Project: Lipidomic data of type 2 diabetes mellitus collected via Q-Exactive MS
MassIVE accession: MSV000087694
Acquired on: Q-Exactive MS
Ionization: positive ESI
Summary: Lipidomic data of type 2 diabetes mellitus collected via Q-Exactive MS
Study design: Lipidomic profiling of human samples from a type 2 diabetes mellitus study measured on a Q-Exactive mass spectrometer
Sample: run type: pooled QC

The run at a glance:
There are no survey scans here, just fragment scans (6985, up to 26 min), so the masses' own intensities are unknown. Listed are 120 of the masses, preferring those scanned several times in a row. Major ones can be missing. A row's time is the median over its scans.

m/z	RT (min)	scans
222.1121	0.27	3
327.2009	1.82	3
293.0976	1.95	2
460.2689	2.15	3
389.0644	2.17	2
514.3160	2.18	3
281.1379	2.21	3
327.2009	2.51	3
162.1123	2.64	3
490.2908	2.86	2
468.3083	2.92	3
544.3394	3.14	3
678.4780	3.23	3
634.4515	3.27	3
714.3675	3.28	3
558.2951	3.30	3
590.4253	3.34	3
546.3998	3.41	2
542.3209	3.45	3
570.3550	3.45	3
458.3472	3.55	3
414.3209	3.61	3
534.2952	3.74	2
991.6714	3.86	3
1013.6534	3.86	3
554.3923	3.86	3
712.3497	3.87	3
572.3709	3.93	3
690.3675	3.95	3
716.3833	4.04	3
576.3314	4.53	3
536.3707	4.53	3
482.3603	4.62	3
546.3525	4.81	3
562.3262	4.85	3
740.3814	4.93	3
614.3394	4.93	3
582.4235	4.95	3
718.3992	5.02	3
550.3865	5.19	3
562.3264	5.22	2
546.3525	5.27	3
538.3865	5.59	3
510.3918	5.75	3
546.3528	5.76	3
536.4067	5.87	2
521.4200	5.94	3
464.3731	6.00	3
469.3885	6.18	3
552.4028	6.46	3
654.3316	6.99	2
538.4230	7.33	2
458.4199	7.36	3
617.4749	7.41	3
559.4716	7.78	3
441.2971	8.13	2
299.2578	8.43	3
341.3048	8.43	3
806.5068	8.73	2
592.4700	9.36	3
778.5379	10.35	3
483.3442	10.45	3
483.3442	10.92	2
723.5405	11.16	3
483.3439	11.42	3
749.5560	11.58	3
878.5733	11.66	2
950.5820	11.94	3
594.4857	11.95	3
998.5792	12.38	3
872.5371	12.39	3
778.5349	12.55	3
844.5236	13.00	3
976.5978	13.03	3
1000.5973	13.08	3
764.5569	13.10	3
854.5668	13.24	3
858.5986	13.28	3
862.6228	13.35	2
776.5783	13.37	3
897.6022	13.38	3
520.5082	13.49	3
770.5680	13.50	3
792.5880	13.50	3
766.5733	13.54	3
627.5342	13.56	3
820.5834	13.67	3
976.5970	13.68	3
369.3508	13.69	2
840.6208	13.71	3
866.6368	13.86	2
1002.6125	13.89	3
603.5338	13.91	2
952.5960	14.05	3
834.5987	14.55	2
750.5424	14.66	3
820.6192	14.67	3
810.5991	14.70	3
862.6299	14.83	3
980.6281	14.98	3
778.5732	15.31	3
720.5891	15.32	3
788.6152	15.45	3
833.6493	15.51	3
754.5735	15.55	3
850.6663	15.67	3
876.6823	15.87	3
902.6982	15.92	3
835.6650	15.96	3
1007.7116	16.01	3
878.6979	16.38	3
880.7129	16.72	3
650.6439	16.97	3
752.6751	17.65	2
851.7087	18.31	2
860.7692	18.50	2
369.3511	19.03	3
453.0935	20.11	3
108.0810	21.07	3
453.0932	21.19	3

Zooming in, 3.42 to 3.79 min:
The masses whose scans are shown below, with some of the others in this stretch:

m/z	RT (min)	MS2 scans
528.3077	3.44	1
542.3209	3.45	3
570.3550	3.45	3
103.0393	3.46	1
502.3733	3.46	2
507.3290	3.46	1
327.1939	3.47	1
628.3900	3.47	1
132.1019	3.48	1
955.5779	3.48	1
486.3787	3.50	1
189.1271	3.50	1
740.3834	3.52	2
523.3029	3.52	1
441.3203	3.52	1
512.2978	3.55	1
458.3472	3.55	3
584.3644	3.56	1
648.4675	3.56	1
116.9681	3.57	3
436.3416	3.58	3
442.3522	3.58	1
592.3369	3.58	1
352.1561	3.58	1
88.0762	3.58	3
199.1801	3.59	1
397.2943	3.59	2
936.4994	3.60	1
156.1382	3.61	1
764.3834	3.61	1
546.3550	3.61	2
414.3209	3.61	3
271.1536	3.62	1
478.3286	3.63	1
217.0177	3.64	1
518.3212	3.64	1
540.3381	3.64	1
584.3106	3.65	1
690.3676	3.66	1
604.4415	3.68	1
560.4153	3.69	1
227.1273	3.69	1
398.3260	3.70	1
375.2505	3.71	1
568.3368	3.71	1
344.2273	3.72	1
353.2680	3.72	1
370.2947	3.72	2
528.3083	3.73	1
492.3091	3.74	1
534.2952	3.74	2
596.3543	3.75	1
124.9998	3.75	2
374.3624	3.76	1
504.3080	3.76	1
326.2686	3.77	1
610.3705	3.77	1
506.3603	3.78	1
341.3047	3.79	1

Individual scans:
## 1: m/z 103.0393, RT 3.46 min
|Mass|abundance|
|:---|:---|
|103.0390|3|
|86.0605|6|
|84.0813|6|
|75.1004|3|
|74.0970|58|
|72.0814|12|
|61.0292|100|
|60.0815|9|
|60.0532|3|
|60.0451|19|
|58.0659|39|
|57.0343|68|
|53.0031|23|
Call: The ion is C4H7O3+. May be an in-source fragment.
Assigned peaks: 53.0031 C3HO+; 57.0343 C3H5O+ (CH2O2 lost); 61.0292 C2H5O2+ (C2H2O lost); 103.0390 precursor

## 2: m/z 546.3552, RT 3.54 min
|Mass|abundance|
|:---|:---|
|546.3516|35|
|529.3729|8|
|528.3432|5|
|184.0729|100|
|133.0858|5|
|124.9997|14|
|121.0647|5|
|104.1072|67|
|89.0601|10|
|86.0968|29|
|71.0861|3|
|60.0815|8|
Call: lysophosphatidylcholine; LPC 20:3; C28H52NO7P; [M+H]+.
Assigned peaks: 60.0815 C3H10N+; 86.0968 C5H12N+; 104.1072 C5H14NO+; 121.0647 C8H9O+; 124.9997 C2H6O4P+; 184.0729 C5H15NO4P+; 546.3516 precursor

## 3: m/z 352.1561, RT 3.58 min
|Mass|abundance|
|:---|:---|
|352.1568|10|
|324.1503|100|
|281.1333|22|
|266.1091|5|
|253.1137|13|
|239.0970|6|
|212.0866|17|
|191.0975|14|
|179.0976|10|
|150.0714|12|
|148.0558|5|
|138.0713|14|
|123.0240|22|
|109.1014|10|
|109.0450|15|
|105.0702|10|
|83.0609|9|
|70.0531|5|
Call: Small ions: 109.1014 C8H13+, 105.0702 C8H9+, 83.0609 C4H7N2+.

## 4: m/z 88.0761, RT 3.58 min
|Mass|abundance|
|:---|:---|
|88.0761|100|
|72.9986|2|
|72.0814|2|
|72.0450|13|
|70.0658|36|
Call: Likely formula C4H9NO ([M+H]+, ion C4H10NO+).
Assigned peaks: 70.0658 C4H8N+ (H2O lost); 72.0450 C3H6NO+ (CH4 lost); 88.0761 precursor

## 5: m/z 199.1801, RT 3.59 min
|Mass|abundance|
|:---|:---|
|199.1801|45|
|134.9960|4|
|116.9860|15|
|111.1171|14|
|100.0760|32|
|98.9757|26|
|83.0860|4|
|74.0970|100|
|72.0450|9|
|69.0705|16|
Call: Likely formula C11H22N2O ([M+H]+, ion C11H23N2O+).
Structure candidates for C11H22N2O [M+H]+, most likely first: 0.18 3-cyclohexyl-1,1-diethylurea, CCN(CC)C(=O)NC1CCCCC1; 0.82 none of these
Assigned peaks: 69.0705 C5H9+; 72.0450 C3H6NO+; 74.0970 C4H12N+; 83.0860 C6H11+; 100.0760 C5H10NO+ (C6H13N lost); 111.1171 C8H15+ (C3H8N2O lost); 199.1801 precursor

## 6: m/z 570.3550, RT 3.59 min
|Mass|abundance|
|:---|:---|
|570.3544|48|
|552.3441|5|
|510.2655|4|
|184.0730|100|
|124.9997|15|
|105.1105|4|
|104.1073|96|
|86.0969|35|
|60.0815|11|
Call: The ion is C30H53NO7P+.
Assigned peaks: 60.0815 C3H10N+; 86.0969 C5H12N+; 104.1073 C5H14NO+; 124.9997 C2H6O4P+; 184.0730 C5H15NO4P+; 570.3544 precursor

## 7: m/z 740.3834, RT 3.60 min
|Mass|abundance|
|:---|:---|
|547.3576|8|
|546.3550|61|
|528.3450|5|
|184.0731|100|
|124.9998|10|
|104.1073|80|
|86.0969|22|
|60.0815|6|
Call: Small ions: 104.1073 C5H14NO+, 86.0969 C5H12N+. Possible markers: 104.1073 (choline).

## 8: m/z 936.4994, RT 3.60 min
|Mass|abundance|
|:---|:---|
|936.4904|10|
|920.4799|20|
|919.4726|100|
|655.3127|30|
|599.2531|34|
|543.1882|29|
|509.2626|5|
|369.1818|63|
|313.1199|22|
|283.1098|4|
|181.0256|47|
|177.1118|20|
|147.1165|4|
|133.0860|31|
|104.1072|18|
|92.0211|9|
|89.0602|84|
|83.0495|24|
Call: Small ions: 133.0860 C6H13O3+, 104.1072 C5H14NO+, 89.0602 C4H9O2+, 83.0495 C5H7O+. Possible markers: 133.0860 (polyethylene glycol unit), 104.1072 (choline), 89.0602 (polyethylene glycol unit).

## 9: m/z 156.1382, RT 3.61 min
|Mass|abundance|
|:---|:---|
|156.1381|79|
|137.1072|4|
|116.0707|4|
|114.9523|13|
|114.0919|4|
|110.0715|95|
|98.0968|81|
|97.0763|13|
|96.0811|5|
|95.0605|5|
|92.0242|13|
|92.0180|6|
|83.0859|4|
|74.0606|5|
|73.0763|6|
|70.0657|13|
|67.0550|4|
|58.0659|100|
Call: Tentatively Triacetonamine, CC1(C)CC(=O)CC(C)(C)N1 (C9H17NO, [M+H]+).
Structure candidates for C9H17NO [M+H]+, most likely first: 0.62 Triacetonamine, CC1(C)CC(=O)CC(C)(C)N1; 0.38 none of these
Assigned peaks: 58.0659 C3H8N+ (C6H10O lost); 67.0550 C5H7+ (C4H11NO lost); 70.0657 C4H8N+ (C5H10O lost); 74.0606 C3H8NO+ (C6H10 lost); 83.0859 C6H11+ (C3H7NO lost); 96.0811 C6H10N+ (C3H8O lost); 98.0968 C6H12N+ (C3H6O lost); 114.0919 C6H12NO+ (C3H6 lost); 156.1381 precursor

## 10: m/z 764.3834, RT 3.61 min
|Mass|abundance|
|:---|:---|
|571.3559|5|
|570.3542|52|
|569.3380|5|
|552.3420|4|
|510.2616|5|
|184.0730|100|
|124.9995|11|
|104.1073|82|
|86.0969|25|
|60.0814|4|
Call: Small ions: 104.1073 C5H14NO+, 86.0969 C5H12N+. Possible markers: 104.1073 (choline).

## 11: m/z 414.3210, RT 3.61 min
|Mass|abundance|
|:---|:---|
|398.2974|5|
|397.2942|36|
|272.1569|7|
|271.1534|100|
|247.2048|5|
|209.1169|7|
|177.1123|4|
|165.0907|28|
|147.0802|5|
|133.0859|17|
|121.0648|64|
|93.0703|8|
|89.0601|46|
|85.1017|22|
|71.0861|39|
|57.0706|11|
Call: The ion is C23H44NO5+.
Assigned peaks: 57.0706 C4H9+; 71.0861 C5H11+; 85.1017 C6H13+; 93.0703 C7H9+; 121.0648 C8H9O+; 147.0802 C10H11O+; 165.0907 C10H13O2+; 209.1169 C12H17O3+

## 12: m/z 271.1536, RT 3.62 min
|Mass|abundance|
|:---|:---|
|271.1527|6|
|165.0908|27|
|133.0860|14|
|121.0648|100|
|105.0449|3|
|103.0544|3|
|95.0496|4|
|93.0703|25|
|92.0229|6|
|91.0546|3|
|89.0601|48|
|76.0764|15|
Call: [M+H]+ of C14H22O5, probably 2-[2-[2-(2-phenoxyethoxy)ethoxy]ethoxy]ethanol, OCCOCCOCCOCCOc1ccccc1.
Structure candidates for C14H22O5 [M+H]+, most likely first: 0.76 2-[2-[2-(2-phenoxyethoxy)ethoxy]ethoxy]ethanol, OCCOCCOCCOCCOc1ccccc1; 0.24 none of these
Assigned peaks: 89.0601 C4H9O2+ (*CCOCCO); 93.0703 C7H9+; 121.0648 C8H9O+ (*CCOc1ccccc1); 133.0860 C6H13O3+ (*CCOCCOCCO); 165.0908 C10H13O2+ (*CCOCCOc1ccccc1); 271.1527 precursor

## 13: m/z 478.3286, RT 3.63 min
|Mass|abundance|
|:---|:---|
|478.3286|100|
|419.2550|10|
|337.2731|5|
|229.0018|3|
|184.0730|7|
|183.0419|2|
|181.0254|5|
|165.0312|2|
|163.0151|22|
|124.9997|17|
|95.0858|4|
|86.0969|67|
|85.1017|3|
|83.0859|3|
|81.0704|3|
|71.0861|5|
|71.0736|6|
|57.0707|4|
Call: Probably LPC 16:0, C24H50NO7P, as [M+H-H2O]+.
Assigned peaks: 57.0707 C4H9+; 71.0861 C5H11+; 81.0704 C6H9+; 85.1017 C6H13+; 86.0969 C5H12N+; 95.0858 C7H11+; 124.9997 C2H6O4P+; 163.0151 C5H8O4P+; 184.0730 C5H15NO4P+; 478.3286 precursor

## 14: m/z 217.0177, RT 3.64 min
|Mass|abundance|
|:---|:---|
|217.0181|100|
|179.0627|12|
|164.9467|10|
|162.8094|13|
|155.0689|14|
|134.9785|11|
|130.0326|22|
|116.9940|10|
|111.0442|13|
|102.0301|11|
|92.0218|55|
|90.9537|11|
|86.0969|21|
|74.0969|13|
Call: Small ions: 111.0442 C6H7O2+.

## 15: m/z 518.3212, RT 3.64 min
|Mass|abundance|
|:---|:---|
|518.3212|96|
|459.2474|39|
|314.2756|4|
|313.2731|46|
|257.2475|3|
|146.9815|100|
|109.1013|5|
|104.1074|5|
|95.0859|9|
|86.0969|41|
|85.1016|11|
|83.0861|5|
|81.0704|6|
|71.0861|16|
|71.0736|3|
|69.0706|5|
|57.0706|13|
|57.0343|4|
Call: Probably LPC 16:0, C24H50NO7P, as [M+Na]+.
Assigned peaks: 57.0343 C3H5O+; 57.0706 C4H9+; 69.0706 C5H9+; 71.0861 C5H11+; 81.0704 C6H9+; 83.0861 C6H11+; 85.1016 C6H13+; 86.0969 C5H12N+; 95.0859 C7H11+; 104.1074 C5H14NO+; 109.1013 C8H13+; 146.9815 C2H5NaO4P+; 518.3212 precursor

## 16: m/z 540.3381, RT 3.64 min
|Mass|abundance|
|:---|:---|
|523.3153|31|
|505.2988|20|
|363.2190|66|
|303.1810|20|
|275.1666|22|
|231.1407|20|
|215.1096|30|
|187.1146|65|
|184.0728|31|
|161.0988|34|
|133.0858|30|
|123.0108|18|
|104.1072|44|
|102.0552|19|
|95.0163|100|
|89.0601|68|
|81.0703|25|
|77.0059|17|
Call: Small ions: 133.0858 C6H13O3+, 104.1072 C5H14NO+, 102.0552 C4H8NO2+, 89.0601 C4H9O2+, 81.0703 C6H9+. Possible markers: 133.0858 (polyethylene glycol unit), 104.1072 (choline), 89.0601 (polyethylene glycol unit).

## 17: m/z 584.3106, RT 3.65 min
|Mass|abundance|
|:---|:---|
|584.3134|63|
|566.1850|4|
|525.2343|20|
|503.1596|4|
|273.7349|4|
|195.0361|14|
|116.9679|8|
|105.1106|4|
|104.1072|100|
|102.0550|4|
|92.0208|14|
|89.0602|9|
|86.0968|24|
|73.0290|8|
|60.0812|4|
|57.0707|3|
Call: Comes out with scan 2, and the two masses fit one molecule, C28H52NO7P, as [M+H]+ there and [M+K]+ here. A weak lead: LPC 20:3, C28H52NO7P, [M+K]+. This ion alone may not settle the call.
Assigned peaks: 60.0812 C3H10N+; 73.0290 C3H5O2+; 86.0968 C5H12N+; 104.1072 C5H14NO+; 584.3134 precursor

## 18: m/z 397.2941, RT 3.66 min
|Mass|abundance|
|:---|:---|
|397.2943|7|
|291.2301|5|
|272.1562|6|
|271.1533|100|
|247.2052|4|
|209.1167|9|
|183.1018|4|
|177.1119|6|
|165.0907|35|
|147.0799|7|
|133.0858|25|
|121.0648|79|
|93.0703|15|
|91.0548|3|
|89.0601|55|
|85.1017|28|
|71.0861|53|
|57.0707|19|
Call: The ion is C23H41O5+.
Assigned peaks: 57.0707 C4H9+; 71.0861 C5H11+; 85.1017 C6H13+; 93.0703 C7H9+; 121.0648 C8H9O+; 147.0799 C10H11O+; 165.0907 C10H13O2+; 209.1167 C12H17O3+; 247.2052 C17H27O+; 397.2943 precursor

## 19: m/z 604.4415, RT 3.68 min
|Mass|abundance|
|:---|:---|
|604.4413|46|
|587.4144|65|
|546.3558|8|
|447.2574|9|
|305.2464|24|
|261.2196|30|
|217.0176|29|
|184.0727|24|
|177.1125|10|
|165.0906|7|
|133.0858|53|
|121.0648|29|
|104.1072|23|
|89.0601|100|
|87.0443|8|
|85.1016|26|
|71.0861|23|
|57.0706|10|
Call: The ion is C32H62NO9+.
Assigned peaks: 57.0706 C4H9+; 71.0861 C5H11+; 85.1016 C6H13+; 87.0443 C4H7O2+; 121.0648 C8H9O+; 165.0906 C10H13O2+; 604.4413 precursor

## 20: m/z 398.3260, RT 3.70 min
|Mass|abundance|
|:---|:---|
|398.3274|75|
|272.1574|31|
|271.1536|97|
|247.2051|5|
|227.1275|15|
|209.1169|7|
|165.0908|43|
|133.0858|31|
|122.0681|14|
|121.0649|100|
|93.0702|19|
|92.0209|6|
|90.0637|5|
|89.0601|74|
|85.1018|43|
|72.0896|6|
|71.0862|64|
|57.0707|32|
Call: Likely formula C23H40O4 ([M+NH4]+, ion C23H44NO4+).
Assigned peaks: 57.0707 C4H9+; 71.0862 C5H11+; 85.1018 C6H13+; 93.0702 C7H9+; 121.0649 C8H9O+; 165.0908 C10H13O2+; 209.1169 C12H17O3+; 227.1275 C12H19O4+; 398.3274 precursor

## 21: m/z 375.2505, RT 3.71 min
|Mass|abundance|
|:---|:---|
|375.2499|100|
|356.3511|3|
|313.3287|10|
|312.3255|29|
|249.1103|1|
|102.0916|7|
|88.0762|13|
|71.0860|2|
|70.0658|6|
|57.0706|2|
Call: Small ions: 102.0916 C5H12NO+, 88.0762 C4H10NO+, 71.0860 C5H11+, 70.0658 C4H8N+. Possible markers: 70.0658 (proline immonium).

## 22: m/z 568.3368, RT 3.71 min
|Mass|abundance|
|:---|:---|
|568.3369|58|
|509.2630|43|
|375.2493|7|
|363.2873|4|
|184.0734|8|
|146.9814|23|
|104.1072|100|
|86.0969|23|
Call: Likely formula C28H52NO7P ([M+Na]+, ion C28H52NNaO7P+).
Assigned peaks: 86.0969 C5H12N+; 104.1072 C5H14NO+; 146.9814 C2H5NaO4P+; 363.2873 C21H40NaO3+; 568.3369 precursor

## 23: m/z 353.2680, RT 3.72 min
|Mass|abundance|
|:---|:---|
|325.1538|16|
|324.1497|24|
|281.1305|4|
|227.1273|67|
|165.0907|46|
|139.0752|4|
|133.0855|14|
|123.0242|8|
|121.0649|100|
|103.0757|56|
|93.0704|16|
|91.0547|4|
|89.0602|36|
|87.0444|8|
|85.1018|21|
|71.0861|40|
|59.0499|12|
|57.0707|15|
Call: Likely formula C21H36O4 ([M+H]+, ion C21H37O4+).
Structure candidates for C21H36O4 [M+H]+, most likely first: 0.26 2-[2-(2-nonoxyethoxy)ethoxy]ethoxybenzene, CCCCCCCCCOCCOCCOCCOc1ccccc1; 0.07 2-[2-[2-(4-nonylphenoxy)ethoxy]ethoxy]ethanol, CCCCCCCCCc1ccc(OCCOCCOCCO)cc1; 0.67 none of these
Assigned peaks: 57.0707 C4H9+; 59.0499 C3H7O+; 71.0861 C5H11+; 85.1018 C6H13+; 87.0444 C4H7O2+; 91.0547 C7H7+; 93.0704 C7H9+; 103.0757 C5H11O2+; 121.0649 C8H9O+; 165.0907 C10H13O2+; 227.1273 C12H19O4+

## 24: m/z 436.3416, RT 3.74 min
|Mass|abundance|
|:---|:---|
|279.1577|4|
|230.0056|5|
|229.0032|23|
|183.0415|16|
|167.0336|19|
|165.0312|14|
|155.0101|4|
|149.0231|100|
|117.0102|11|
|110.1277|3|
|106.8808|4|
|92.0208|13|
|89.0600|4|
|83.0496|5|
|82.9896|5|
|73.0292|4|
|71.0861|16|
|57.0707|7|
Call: Likely formula C26H42O4 ([M+NH4]+, ion C26H46NO4+).
Assigned peaks: 57.0707 C4H9+; 71.0861 C5H11+; 83.0496 C5H7O+; 149.0231 C8H5O3+; 167.0336 C8H7O4+

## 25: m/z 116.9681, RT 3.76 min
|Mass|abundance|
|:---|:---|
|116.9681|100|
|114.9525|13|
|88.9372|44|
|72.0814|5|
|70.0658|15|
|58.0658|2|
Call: Likely inorganic or metal-containing ion.

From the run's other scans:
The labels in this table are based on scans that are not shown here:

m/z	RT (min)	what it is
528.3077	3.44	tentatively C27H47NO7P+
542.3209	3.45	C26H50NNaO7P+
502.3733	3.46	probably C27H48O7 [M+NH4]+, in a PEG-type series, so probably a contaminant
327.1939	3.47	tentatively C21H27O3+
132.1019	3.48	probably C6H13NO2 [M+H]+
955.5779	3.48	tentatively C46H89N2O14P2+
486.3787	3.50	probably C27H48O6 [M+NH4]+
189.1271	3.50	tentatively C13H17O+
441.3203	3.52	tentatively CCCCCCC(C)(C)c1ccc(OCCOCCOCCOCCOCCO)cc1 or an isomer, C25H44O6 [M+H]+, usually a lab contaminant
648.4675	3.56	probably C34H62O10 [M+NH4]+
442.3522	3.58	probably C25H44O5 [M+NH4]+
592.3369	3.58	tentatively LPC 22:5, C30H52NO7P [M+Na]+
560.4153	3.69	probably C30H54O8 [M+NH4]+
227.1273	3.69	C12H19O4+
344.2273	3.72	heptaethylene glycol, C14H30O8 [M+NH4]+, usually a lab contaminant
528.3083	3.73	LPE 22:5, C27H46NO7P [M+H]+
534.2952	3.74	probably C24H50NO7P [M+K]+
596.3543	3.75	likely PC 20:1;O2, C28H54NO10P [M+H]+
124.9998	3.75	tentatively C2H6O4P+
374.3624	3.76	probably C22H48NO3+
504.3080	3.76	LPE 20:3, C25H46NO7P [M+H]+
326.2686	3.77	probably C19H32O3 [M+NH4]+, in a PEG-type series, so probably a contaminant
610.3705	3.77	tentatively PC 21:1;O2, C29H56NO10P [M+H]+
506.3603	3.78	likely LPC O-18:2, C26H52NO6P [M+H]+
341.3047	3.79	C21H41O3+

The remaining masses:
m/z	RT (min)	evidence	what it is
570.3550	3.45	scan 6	C30H53NO7P+
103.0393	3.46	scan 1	C4H7O3+
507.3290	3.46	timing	probably [M+Na]+ of the molecule that gives 502.3733 (C27H48O7), in a PEG-type series, so probably a contaminant
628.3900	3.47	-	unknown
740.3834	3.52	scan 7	unknown
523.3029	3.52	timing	probably [M+K]+ of the molecule that gives 502.3733 (C27H48O7), in a PEG-type series, so probably a contaminant
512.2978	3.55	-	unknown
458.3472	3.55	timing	probably [M+NH4]+ of the molecule that gives 441.3203 (tentatively CCCCCCC(C)(C)c1ccc(OCCOCCOCCOCCOCCO)cc1 or an isomer), usually a lab contaminant
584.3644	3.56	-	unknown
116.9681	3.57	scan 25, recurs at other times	probably an inorganic or metal-containing ion (perhaps background, or a peak's tail)
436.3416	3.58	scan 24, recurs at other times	probably C26H42O4 [M+NH4]+ (perhaps background, or a peak's tail)
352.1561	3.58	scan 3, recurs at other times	unknown (perhaps background, or a peak's tail)
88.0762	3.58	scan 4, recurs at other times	probably C4H9NO [M+H]+ (perhaps background, or a peak's tail)
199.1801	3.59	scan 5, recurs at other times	probably C11H22N2O [M+H]+ (perhaps background, or a peak's tail)
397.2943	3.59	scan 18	C23H41O5+
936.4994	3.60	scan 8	unknown
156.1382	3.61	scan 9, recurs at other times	tentatively Triacetonamine, C9H17NO [M+H]+, usually a lab contaminant (perhaps background, or a peak's tail)
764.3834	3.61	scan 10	unknown
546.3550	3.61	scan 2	LPC 20:3, C28H52NO7P [M+H]+
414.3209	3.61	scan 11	C23H44NO5+, in a PEG-type series, so probably a contaminant
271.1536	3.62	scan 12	likely 2-[2-[2-(2-phenoxyethoxy)ethoxy]ethoxy]ethanol, C14H22O5 [M+H]+, usually a lab contaminant
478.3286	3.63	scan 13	likely LPC 16:0, C24H50NO7P [M+H-H2O]+
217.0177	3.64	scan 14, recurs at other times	unknown (perhaps background, or a peak's tail)
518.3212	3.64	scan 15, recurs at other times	likely LPC 16:0, C24H50NO7P [M+Na]+ (perhaps background, or a peak's tail)
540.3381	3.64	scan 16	unknown
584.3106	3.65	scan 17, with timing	probably [M+K]+ of the molecule that gives 546.3550 (LPC 20:3)
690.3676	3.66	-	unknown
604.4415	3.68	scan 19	C32H62NO9+
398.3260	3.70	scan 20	probably C23H40O4 [M+NH4]+
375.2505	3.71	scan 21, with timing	probably [M+Na]+ of the molecule that gives 353.2680 (C21H36O4)
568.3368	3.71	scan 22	probably C28H52NO7P [M+Na]+
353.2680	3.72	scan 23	probably C21H36O4 [M+H]+
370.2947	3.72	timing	probably [M+NH4]+ of the molecule that gives 353.2680 (C21H36O4)
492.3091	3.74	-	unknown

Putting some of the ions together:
- At 3.46 min, 3 masses probably come from one molecule, C27H48O7, in a PEG-type series, so probably a contaminant: 502.3733 [M+NH4]+, 507.3290 [M+Na]+ and 523.3029 [M+K]+.
- At 3.52 min, 2 masses probably come from one molecule, tentatively CCCCCCC(C)(C)c1ccc(OCCOCCOCCOCCOCCO)cc1 or an isomer (C25H44O6), usually a lab contaminant: 441.3203 [M+H]+ and 458.3472 [M+NH4]+.
- At 3.61 min, 2 masses probably come from one molecule, LPC 20:3 (C28H52NO7P): 546.3550 [M+H]+ and 584.3106 [M+K]+.
- At 3.72 min, 3 masses probably come from one molecule, C21H36O4: 353.2680 [M+H]+, 375.2505 [M+Na]+ and 370.2947 [M+NH4]+.